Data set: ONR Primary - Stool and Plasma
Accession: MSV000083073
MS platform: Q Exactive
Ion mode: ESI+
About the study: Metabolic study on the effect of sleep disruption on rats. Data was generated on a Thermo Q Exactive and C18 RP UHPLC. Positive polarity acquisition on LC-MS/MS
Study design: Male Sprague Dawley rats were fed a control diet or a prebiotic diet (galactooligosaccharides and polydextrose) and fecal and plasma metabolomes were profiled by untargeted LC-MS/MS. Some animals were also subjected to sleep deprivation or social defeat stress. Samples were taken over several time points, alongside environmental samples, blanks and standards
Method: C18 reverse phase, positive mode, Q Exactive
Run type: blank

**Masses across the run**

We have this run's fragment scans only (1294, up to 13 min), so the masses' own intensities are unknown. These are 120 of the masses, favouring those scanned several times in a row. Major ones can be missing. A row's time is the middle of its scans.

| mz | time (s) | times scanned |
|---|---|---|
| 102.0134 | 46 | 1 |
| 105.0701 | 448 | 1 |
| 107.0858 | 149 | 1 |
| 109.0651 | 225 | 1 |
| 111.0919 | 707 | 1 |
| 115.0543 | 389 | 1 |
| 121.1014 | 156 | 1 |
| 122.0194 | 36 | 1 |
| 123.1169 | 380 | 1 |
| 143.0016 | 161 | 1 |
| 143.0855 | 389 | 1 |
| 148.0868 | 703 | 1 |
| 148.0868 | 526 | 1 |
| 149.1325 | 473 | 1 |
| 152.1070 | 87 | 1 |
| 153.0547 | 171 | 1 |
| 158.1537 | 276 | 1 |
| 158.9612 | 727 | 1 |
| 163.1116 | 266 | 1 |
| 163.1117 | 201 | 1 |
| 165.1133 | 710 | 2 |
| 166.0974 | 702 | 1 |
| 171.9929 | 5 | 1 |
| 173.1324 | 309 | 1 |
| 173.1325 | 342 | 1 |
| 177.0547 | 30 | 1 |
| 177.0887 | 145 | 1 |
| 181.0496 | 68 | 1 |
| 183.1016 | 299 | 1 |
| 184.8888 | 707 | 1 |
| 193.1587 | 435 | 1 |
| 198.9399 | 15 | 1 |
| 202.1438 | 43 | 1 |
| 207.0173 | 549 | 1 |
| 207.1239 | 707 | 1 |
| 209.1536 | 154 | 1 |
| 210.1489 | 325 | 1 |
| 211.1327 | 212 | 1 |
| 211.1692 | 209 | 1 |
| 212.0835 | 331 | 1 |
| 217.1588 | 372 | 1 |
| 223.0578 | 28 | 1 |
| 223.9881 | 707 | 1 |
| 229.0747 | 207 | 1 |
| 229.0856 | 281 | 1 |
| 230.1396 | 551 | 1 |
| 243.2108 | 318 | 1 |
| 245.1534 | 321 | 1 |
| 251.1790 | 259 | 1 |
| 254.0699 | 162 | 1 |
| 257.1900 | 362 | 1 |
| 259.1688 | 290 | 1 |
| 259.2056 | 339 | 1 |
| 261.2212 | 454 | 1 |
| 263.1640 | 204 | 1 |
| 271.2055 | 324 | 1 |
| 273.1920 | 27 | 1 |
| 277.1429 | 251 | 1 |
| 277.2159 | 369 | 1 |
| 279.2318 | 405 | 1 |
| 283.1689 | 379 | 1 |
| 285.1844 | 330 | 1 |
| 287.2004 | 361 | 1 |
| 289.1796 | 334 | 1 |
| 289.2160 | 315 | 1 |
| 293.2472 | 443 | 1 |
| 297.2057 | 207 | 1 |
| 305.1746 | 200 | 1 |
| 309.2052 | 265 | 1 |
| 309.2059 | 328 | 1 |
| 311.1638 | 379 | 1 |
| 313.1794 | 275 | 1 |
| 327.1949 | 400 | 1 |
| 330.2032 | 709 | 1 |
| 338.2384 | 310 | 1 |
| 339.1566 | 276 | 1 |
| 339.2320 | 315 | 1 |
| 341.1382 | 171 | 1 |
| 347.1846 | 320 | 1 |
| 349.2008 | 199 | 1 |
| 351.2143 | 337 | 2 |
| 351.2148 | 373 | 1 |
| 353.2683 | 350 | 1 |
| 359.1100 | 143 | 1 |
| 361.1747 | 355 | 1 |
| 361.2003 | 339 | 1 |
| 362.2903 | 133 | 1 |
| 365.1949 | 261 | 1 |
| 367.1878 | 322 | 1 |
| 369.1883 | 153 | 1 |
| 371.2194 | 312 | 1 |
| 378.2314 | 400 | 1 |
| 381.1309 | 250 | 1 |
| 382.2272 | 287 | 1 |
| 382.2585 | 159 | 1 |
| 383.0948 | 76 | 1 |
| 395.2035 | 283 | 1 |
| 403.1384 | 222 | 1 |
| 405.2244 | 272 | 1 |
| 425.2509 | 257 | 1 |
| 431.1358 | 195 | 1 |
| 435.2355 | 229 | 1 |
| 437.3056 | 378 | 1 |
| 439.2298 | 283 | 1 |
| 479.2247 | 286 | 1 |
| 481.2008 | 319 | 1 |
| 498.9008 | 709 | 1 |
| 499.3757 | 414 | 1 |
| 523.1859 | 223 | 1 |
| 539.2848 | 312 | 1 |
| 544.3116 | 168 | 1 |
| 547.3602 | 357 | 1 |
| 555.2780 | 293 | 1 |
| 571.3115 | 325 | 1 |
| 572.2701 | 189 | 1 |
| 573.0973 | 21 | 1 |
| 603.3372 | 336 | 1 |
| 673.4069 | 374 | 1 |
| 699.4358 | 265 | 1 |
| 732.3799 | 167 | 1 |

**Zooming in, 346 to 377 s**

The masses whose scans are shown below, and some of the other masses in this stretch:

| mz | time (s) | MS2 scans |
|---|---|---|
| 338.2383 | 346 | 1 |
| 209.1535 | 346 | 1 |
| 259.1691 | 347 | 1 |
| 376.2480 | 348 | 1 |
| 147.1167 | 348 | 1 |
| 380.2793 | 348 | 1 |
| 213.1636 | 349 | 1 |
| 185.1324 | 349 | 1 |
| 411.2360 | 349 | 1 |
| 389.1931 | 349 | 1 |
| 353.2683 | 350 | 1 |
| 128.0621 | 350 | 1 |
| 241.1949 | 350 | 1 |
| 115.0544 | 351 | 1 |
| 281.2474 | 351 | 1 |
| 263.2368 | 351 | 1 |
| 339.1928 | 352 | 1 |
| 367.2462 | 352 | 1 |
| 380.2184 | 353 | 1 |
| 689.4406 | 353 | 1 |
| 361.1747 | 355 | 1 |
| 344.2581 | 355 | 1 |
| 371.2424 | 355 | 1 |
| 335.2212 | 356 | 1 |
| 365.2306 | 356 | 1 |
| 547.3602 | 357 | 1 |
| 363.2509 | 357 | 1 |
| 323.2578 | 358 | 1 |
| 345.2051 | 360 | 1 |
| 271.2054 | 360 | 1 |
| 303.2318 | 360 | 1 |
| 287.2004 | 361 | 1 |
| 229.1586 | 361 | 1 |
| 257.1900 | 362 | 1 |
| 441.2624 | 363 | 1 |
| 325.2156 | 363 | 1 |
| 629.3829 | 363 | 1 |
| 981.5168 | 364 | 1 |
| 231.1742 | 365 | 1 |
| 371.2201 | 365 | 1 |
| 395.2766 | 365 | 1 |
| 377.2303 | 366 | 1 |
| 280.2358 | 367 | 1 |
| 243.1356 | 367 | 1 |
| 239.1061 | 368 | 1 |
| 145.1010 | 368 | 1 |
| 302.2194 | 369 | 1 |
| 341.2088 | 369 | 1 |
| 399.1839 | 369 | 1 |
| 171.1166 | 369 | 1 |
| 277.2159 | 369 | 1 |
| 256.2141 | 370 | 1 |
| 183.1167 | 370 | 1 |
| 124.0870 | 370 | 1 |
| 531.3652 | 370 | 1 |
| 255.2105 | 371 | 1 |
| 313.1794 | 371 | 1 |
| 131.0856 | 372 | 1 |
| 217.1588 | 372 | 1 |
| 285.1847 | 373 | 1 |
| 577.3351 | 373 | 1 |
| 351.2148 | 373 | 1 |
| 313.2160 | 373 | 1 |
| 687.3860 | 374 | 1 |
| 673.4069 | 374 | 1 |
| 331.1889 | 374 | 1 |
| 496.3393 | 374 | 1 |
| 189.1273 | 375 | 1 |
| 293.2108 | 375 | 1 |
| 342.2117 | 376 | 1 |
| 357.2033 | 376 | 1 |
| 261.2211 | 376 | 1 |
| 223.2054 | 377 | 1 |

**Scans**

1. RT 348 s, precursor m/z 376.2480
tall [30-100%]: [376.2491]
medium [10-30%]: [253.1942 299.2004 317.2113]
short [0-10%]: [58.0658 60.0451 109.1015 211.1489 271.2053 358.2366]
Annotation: Ion formula C22H34NO4+; adduct and structure open. (p = 0.99).
Peaks: 58.0658 = C3H8N+; 60.0451 = C2H6NO+; 109.1015 = C8H13+; 211.1489 = C16H19+; 271.2053 = C19H27O+; 299.2004 = C20H27O2+ (loss of C2H7NO2); 317.2113 = C20H29O3+ (loss of C2H5NO); 376.2491 = C22H34NO4+ (precursor)

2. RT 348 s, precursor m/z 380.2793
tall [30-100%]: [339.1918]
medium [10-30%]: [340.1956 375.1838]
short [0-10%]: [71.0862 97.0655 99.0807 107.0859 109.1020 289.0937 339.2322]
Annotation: Ion formula probably C22H38NO4+. Some main peaks are unassigned, so the spectrum may be mixed.

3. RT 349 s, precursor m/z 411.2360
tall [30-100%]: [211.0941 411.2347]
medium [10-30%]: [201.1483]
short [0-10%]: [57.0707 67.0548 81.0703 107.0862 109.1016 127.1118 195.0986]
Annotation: Ion formula probably C20H36NaO7+.
Peaks: 57.0707 = C4H9+; 67.0548 = C5H7+; 81.0703 = C6H9+; 107.0862 = C8H11+; 109.1016 = C8H13+; 127.1118 = C8H15O+; 195.0986 = C9H16NaO3+; 201.1483 = C11H21O3+; 211.0941 = C9H16NaO4+; 411.2347 = C20H36NaO7+ (precursor)

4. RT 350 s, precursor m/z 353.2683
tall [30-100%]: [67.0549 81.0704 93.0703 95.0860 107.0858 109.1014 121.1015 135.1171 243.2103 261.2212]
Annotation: [M+H]+ of MG 18:3, C21H36O4. (p = 0.93).
Peaks: 67.0549 = C5H7+; 81.0704 = C6H9+; 93.0703 = C7H9+; 95.0860 = C7H11+; 107.0858 = C8H11+; 109.1014 = C8H13+; 121.1015 = C9H13+; 135.1171 = C10H15+; 243.2103 = C18H27+; 261.2212 = C18H29O+ (loss of C3H8O3)

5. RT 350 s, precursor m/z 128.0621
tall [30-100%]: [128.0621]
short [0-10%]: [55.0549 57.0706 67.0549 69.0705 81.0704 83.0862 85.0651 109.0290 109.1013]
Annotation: No annotation.

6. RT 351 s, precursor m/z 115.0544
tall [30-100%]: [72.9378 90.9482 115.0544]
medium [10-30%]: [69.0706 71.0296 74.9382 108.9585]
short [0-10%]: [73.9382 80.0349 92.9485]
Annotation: Ion formula probably C9H7+. Possibly formed in the source. Some main peaks are unassigned, so the spectrum may be mixed.

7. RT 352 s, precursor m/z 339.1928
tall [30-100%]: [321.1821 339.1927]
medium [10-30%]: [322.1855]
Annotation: Ion formula probably C20H28NaO3+. (p = 0.64).
Peaks: 321.1821 = C20H26NaO2+ (loss of H2O); 339.1927 = C20H28NaO3+ (precursor)

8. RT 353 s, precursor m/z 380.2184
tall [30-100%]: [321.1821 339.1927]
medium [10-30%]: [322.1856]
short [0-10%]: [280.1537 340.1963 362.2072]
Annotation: Formula candidates: C19H30N3O5+, score 0.64. The first would be C19H29N3O5 as [M+H]+. If C19H30N3O5+: peaks explained: 339.1927 C17H27N2O5+, 321.1821 C17H25N2O4+.

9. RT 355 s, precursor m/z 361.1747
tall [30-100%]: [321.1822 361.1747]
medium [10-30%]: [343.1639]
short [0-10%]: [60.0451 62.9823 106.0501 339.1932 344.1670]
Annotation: Losses from the precursor: H2O to 343.1639. Formula candidates: C19H25N2O5+, score 0.39.

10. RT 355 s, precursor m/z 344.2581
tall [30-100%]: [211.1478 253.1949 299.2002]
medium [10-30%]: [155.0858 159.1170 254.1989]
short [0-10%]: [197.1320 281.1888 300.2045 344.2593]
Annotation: Ion formula C22H34NO2+; adduct and structure open. (p = 0.94).
Peaks: 155.0858 = C12H11+; 159.1170 = C12H15+; 197.1320 = C15H17+; 211.1478 = C16H19+; 253.1949 = C19H25+ (loss of C3H9NO2); 299.2002 = C20H27O2+ (loss of C2H7N); 344.2593 = C22H34NO2+ (precursor)

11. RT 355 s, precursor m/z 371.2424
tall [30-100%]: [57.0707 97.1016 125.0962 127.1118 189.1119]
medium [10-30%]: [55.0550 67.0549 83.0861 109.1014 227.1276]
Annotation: Ion formula probably C20H35O6+. (p = 0.88).
Peaks: 55.0550 = C4H7+; 57.0707 = C4H9+; 67.0549 = C5H7+; 83.0861 = C6H11+; 97.1016 = C7H13+; 109.1014 = C8H13+; 125.0962 = C8H13O+; 127.1118 = C8H15O+; 189.1119 = C9H17O4+; 227.1276 = C12H19O4+

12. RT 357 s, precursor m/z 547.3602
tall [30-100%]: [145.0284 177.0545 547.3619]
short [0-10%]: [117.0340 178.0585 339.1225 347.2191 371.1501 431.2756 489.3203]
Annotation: Ion formula probably C30H52NaO7+. A better scan would help confirm this. (p = 0.80).
Peaks: 145.0284 = C9H5O2+; 177.0545 = C10H9O3+; 547.3619 = C30H52NaO7+ (precursor)

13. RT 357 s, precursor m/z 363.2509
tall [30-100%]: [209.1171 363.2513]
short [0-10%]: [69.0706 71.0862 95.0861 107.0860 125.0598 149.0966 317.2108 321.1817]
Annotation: Ion formula probably C20H36NaO4+. This ion alone may not settle the call. (p = 0.64).
Peaks: 69.0706 = C5H9+; 71.0862 = C5H11+; 95.0861 = C7H11+; 107.0860 = C8H11+; 125.0598 = C7H9O2+; 149.0966 = C10H13O+; 209.1171 = C12H17O3+; 363.2513 = C20H36NaO4+ (precursor)

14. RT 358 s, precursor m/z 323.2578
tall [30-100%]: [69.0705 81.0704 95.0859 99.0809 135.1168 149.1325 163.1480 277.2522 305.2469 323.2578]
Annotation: Ion C20H35O3+, likely [M+H]+ of C20H34O3; structure open. (p = 0.87).
Peaks: 69.0705 = C5H9+; 81.0704 = C6H9+; 95.0859 = C7H11+; 99.0809 = C6H11O+; 135.1168 = C10H15+; 149.1325 = C11H17+; 163.1480 = C12H19+; 277.2522 = C19H33O+ (loss of CH2O2); 323.2578 = C20H35O3+ (precursor)
Candidates for C20H34O3 [M+H]+, with the chance of each: Imbricatolic Acid, C=C1CCC2C(C)(C(=O)O)CCCC2(C)C1CCC(C)CCO 0.13; something else 0.87

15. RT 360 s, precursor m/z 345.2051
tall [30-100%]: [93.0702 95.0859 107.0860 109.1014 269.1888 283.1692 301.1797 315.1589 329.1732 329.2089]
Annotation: By mass alone: 109.1014 C8H13+, 107.0860 C8H11+, 95.0859 C7H11+, 93.0702 C7H9+.

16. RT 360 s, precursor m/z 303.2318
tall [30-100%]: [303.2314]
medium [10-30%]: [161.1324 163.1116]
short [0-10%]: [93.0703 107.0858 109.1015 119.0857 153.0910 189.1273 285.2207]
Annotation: Ion formula C20H31O2+; adduct and structure open. (p = 1.00).
Peaks: 93.0703 = C7H9+; 107.0858 = C8H11+; 109.1015 = C8H13+; 119.0857 = C9H11+; 153.0910 = C9H13O2+; 161.1324 = C12H17+; 163.1116 = C11H15O+; 189.1273 = C13H17O+; 303.2314 = C20H31O2+ (precursor)

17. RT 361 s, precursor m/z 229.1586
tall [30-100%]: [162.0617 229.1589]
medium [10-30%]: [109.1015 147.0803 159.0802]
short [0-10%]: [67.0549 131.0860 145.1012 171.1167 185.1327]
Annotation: Ion formula C16H21O+; adduct and structure open. (p = 1.00).
Peaks: 67.0549 = C5H7+; 109.1015 = C8H13+; 131.0860 = C10H11+ (loss of C6H10O); 145.1012 = C11H13+ (loss of C5H8O); 147.0803 = C10H11O+ (loss of C6H10); 159.0802 = C11H11O+ (loss of C5H10); 171.1167 = C13H15+ (loss of C3H6O); 185.1327 = C14H17+ (loss of C2H4O); 229.1589 = C16H21O+ (precursor)

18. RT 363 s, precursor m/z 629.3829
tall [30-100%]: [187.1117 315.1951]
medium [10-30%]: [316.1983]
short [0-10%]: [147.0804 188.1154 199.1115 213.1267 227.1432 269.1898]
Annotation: Ion formula C40H53O6+; adduct and structure open. (p = 0.96). Likely class: Prenol lipids.
Peaks: 187.1117 = C13H15O+; 269.1898 = C19H25O+; 315.1951 = C20H27O3+

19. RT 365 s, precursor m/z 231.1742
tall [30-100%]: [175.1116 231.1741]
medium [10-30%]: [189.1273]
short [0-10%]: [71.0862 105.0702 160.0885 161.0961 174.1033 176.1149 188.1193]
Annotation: Ion formula C16H23O+; adduct and structure open. (p = 0.99).
Peaks: 161.0961 = C11H13O+ (loss of C5H10); 175.1116 = C12H15O+ (loss of C4H8); 189.1273 = C13H17O+ (loss of C3H6); 231.1741 = C16H23O+ (precursor)

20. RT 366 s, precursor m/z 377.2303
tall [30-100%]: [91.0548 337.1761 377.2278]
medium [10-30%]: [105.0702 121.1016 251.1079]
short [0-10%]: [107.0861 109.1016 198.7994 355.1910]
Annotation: By mass alone: 121.1016 C9H13+, 109.1016 C8H13+, 107.0861 C8H11+, 105.0702 C8H9+, 91.0548 C7H7+. Often a marker: 91.0548 (benzyl or tropylium); isomers are possible.

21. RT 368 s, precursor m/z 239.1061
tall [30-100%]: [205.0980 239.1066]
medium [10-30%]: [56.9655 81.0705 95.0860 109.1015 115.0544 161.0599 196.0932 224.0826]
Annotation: Losses from the precursor: C6H6 to 161.0599. By mass alone: 115.0544 C9H7+, 109.1015 C8H13+, 95.0860 C7H11+, 81.0705 C6H9+.

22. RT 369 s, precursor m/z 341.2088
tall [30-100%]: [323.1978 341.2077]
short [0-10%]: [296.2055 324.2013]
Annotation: Ion formula probably C20H30NaO3+. (p = 0.51).
Peaks: 323.1978 = C20H28NaO2+ (loss of H2O); 341.2077 = C20H30NaO3+ (precursor)
Candidates for C20H30O3 [M+Na]+, with the chance of each: (Ent-7alpha)-7-Hydroxy-8(14),15-pimaradien-19-oic acid, C=CC1(C)C=C2C(O)CC3C(C)(C(=O)O)CCCC3(C)C2CC1 0.19; abieta-8,11,13-triene-7,15,18-triol, CC(C)(O)c1ccc2c(c1)C(O)CC1C(C)(CO)CCCC21C 0.04; something else 0.77

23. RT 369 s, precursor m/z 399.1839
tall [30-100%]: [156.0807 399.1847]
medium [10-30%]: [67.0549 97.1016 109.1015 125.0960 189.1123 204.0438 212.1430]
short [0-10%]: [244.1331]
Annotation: By mass alone: 156.0807 C11H10N+, 125.0960 C8H13O+, 109.1015 C8H13+, 97.1016 C7H13+.

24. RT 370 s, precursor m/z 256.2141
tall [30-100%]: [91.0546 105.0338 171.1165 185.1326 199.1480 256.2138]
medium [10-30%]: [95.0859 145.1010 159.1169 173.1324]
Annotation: Ion formula C19H27+; adduct and structure open. What was isolated is the M+1 isotope of that ion. (p = 0.91)

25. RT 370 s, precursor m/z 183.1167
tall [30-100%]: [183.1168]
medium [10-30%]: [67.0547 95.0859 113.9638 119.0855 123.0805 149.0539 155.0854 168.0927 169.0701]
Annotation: Ion formula probably C14H15+.

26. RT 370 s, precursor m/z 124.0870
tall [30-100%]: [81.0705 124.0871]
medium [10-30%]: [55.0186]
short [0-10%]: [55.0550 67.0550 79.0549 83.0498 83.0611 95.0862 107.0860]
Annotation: Ion C6H10N3+, likely [M+H]+ of C6H9N3; structure open.

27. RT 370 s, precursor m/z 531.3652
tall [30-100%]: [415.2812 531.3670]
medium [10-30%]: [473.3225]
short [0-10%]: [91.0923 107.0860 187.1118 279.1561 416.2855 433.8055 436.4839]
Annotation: Ion formula probably C30H52NaO6+.

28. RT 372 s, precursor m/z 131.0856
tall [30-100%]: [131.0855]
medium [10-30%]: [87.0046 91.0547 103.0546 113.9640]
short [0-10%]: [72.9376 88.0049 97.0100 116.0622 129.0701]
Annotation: Ion formula probably C10H11+.

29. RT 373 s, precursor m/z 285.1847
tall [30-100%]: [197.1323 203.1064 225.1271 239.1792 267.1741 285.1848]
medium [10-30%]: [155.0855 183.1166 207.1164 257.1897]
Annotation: Ion formula C19H25O2+; adduct and structure open. (p = 1.00).
Peaks: 155.0855 = C12H11+; 183.1166 = C14H15+; 197.1323 = C15H17+ (loss of C4H8O2); 203.1064 = C13H15O2+ (loss of C6H10); 207.1164 = C16H15+; 225.1271 = C16H17O+ (loss of C3H8O); 239.1792 = C18H23+ (loss of CH2O2); 257.1897 = C18H25O+ (loss of CO); 267.1741 = C19H23O+ (loss of H2O); 285.1848 = C19H25O2+ (precursor)

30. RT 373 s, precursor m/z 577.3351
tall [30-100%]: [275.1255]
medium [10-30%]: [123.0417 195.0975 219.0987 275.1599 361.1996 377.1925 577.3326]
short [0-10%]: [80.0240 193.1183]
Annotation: By mass alone: 80.0240 C3H2N3+.

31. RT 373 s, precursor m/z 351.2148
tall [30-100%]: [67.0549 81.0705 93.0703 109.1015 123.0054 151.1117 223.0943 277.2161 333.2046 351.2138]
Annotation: Losses from the precursor: H2O to 333.2046, C2H2O3 to 277.2161. By mass alone: 151.1117 C10H15O+, 109.1015 C8H13+, 93.0703 C7H9+. Formula candidates: C18H32NaO5+, score 0.08.

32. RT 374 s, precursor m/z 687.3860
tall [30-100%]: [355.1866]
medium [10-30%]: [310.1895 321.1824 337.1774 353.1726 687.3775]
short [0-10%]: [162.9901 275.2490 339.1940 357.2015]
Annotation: Ion formula probably C40H56NaO8+.

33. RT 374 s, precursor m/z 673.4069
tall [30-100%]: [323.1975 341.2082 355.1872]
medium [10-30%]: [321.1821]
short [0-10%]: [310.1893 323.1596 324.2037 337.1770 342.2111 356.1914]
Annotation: Ion C40H58NaO7+, likely [M+Na]+ of C40H58O7; structure open.

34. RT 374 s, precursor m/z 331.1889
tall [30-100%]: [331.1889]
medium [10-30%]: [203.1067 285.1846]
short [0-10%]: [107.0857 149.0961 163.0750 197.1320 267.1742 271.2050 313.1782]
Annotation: The ion is best explained as C20H27O4+.
Peaks: 107.0857 = C8H11+; 149.0961 = C10H13O+; 163.0750 = C10H11O2+; 197.1320 = C15H17+; 203.1067 = C13H15O2+; 267.1742 = C19H23O+ (loss of CH2O2 + H2O); 285.1846 = C19H25O2+ (loss of CH2O2); 331.1889 = C20H27O4+ (precursor)

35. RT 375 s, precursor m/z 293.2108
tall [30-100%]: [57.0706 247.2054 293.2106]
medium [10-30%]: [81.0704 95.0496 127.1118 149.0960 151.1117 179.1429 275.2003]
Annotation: Ion formula C18H29O3+; adduct and structure open. (p = 1.00).
Peaks: 57.0706 = C4H9+; 81.0704 = C6H9+; 95.0496 = C6H7O+; 127.1118 = C8H15O+; 149.0960 = C10H13O+; 151.1117 = C10H15O+; 179.1429 = C12H19O+; 247.2054 = C17H27O+ (loss of CH2O2); 275.2003 = C18H27O2+ (loss of H2O); 293.2106 = C18H29O3+ (precursor)

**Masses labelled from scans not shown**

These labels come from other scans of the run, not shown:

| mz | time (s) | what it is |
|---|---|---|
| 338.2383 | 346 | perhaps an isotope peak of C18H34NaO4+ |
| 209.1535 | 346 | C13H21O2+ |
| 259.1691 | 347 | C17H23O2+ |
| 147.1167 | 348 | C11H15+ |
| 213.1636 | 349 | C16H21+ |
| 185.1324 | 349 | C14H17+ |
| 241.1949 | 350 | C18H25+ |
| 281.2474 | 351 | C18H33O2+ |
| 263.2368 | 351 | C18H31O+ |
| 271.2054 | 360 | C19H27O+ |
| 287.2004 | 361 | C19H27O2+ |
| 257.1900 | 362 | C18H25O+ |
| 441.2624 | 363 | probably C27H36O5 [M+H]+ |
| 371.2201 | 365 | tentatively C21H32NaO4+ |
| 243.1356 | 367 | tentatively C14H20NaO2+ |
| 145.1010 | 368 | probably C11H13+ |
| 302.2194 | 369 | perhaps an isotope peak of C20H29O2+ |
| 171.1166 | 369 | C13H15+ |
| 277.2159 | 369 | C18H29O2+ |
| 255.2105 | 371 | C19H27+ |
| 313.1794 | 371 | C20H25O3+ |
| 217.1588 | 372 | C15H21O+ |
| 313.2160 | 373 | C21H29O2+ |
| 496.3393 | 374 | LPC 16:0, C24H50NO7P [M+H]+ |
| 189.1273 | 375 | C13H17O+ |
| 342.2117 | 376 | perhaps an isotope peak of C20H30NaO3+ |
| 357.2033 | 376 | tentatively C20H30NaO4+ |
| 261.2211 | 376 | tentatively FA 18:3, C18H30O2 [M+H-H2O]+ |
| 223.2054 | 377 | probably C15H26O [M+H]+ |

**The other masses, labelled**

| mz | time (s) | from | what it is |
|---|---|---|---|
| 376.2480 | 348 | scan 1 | C22H34NO4+ |
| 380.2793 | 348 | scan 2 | tentatively C22H38NO4+ (the spectrum may be mixed) |
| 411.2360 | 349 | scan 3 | tentatively C20H36NaO7+ |
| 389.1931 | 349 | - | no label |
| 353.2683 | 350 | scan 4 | MG 18:3, C21H36O4 [M+H]+ |
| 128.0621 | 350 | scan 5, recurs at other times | no label (perhaps background, or a peak's tail) |
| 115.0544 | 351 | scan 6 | tentatively C9H7+ (the spectrum may be mixed) |
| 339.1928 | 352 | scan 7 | tentatively C20H28NaO3+ |
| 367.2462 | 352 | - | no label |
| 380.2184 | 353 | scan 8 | no label |
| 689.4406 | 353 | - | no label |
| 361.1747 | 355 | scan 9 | no label |
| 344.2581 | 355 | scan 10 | C22H34NO2+ |
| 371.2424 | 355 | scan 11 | tentatively C20H35O6+ |
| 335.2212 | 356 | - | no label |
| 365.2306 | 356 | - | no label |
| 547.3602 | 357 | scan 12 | tentatively C30H52NaO7+ |
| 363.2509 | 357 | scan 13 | tentatively C20H36NaO4+ |
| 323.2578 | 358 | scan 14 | probably C20H34O3 [M+H]+ |
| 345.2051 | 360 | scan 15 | no label |
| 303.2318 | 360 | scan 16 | C20H31O2+ |
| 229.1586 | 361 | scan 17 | C16H21O+ |
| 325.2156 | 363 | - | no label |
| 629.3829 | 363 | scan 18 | C40H53O6+ |
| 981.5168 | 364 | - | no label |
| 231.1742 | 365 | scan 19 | C16H23O+ |
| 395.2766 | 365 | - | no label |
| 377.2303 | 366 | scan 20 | no label |
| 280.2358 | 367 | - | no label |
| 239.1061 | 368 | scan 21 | no label |
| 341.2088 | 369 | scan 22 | tentatively C20H30NaO3+ |
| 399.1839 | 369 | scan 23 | no label |
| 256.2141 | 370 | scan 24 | perhaps an isotope peak of C19H27+ |
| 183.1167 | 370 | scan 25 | tentatively C14H15+ |
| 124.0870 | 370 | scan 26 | probably C6H9N3 [M+H]+ |
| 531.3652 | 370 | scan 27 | tentatively C30H52NaO6+ |
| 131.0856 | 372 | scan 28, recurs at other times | tentatively C10H11+ (perhaps background, or a peak's tail) |
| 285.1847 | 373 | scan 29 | C19H25O2+ |
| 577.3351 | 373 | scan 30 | no label |
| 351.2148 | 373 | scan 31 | no label |
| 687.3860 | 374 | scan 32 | tentatively C40H56NaO8+ |
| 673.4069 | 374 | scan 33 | probably C40H58O7 [M+Na]+ |
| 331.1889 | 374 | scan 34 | C20H27O4+ |
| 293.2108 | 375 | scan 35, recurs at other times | C18H29O3+ (perhaps background, or a peak's tail) |